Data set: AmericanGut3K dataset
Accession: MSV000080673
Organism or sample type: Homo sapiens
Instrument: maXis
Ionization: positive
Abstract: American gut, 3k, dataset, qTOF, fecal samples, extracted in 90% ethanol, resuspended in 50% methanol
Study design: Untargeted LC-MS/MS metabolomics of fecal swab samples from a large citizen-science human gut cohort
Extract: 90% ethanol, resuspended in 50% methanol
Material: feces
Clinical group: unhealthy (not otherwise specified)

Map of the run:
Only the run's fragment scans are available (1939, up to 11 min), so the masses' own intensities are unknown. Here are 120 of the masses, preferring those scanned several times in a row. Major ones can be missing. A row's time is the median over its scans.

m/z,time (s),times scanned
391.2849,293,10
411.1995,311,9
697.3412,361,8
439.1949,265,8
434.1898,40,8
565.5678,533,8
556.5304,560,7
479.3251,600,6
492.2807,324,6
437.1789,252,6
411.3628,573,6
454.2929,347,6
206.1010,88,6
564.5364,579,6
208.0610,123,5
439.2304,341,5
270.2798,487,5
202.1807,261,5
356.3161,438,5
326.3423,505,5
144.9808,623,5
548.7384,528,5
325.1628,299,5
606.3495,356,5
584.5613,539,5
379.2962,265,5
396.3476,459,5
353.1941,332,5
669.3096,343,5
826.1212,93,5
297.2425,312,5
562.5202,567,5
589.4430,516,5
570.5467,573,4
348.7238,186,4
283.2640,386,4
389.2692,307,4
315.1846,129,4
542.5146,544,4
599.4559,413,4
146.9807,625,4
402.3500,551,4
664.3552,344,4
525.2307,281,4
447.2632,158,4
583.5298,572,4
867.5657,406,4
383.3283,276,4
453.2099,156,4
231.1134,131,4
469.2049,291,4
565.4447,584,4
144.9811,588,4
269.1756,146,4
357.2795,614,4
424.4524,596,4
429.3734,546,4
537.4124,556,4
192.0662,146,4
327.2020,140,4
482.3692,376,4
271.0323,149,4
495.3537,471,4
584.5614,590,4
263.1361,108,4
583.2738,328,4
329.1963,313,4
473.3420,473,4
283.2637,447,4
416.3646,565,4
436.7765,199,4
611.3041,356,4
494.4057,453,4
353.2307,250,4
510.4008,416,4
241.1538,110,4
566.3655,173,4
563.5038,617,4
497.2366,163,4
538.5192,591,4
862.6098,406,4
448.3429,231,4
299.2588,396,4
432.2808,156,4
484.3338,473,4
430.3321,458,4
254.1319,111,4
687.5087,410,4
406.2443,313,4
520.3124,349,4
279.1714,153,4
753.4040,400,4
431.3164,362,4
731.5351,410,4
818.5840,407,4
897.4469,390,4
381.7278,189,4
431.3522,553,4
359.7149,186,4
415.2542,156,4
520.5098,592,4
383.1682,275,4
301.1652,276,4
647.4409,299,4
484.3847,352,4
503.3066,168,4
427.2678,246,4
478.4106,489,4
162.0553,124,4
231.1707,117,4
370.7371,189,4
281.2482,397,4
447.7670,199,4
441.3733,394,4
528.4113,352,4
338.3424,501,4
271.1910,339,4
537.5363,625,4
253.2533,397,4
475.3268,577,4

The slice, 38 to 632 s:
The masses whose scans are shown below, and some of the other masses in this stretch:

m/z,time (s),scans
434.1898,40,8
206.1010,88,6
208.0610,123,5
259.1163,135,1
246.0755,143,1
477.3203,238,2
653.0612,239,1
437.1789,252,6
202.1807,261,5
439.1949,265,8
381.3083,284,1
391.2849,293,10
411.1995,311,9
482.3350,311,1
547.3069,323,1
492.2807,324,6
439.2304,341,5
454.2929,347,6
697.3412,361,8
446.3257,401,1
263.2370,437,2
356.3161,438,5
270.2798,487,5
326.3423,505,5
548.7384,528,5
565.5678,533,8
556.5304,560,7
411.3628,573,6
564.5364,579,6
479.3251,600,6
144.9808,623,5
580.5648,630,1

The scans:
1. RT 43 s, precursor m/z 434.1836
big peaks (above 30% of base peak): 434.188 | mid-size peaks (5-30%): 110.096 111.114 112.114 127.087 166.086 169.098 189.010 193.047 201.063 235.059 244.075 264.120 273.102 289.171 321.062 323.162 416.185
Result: Fragments with one fitting formula: 169.098 C8H13N2O2+, 127.087 C6H11N2O+, 110.096 C7H12N+.

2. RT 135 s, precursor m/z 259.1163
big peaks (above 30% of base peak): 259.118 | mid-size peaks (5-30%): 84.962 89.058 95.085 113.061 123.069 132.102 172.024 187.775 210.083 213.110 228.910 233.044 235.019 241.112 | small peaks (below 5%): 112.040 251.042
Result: Neutral losses: CH2O2 to 213.110. Fragments with one fitting formula: 112.040 C5H6NO2+.

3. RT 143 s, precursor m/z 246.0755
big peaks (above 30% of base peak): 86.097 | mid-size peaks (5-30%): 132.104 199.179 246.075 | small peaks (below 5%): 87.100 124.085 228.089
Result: Fragments with one fitting formula: 86.097 C5H12N+. Candidate ion formulas, none certain: C13H12NO4+ 0.13.

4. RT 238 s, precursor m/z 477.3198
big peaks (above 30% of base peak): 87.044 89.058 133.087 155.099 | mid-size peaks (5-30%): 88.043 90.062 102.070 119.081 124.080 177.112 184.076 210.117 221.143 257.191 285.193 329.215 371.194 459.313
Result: Fragments with one fitting formula: 87.044 C4H7O2+.

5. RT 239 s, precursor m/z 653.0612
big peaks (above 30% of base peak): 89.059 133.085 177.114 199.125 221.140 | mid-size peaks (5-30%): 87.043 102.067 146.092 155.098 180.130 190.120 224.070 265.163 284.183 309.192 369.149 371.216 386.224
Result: Fragments with one fitting formula: 146.092 C5H12N3O2+, 89.059 C4H9O2+.

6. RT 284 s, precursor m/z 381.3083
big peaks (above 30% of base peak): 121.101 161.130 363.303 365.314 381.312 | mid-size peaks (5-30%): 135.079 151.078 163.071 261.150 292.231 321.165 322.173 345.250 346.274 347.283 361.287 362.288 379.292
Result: Fragments with one fitting formula: 121.101 C9H13+.

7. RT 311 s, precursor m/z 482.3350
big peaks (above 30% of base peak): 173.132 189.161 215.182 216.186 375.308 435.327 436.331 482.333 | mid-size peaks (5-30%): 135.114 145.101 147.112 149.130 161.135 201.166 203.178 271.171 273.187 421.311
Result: Unknown.

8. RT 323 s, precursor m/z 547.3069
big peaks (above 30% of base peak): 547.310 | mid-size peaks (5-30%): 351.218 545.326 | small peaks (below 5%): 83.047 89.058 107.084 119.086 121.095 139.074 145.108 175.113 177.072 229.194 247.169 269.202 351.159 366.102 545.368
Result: Fragments with one fitting formula: 145.108 C5H13N4O+, 119.086 C9H11+.

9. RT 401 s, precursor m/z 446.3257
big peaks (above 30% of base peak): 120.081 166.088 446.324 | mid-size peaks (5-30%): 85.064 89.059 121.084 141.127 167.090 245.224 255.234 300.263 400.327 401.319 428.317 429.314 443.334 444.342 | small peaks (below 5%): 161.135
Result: Best ion formula, uncertain: C27H44NO4+. A better scan would help confirm this.

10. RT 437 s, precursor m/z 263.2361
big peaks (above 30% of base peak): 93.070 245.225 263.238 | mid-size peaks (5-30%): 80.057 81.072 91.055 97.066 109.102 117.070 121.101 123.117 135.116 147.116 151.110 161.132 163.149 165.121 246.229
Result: Neutral losses: H2O to 245.225. Ion formula C18H31O+; adduct and structure open. A better scan would help confirm this.

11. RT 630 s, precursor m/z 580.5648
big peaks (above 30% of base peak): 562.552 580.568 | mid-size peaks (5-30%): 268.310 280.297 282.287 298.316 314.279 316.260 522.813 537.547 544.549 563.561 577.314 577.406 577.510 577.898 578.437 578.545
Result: Ion formula C37H74NO3+; adduct and structure open. A better scan would help confirm this.

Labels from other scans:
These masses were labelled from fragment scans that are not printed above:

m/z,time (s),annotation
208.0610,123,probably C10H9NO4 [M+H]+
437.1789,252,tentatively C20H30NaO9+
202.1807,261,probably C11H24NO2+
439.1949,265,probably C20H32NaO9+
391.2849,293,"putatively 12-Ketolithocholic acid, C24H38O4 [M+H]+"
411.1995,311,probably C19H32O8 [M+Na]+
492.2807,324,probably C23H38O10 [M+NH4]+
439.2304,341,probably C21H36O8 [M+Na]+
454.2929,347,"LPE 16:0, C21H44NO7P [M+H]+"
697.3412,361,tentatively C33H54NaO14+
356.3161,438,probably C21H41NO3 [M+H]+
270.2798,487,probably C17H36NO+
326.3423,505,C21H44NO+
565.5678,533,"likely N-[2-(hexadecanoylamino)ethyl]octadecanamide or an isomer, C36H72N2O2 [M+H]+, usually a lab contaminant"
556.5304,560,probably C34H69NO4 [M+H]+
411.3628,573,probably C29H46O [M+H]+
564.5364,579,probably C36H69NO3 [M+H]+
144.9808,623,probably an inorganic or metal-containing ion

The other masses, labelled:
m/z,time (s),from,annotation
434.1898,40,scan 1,not assigned
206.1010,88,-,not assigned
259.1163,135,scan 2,not assigned
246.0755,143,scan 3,not assigned
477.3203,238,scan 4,not assigned
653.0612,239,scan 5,not assigned
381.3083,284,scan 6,not assigned
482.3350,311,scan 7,not assigned
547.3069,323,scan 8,not assigned
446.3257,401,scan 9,tentatively C27H44NO4+
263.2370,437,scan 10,probably C18H31O+
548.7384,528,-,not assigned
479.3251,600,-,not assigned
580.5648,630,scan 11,probably C37H74NO3+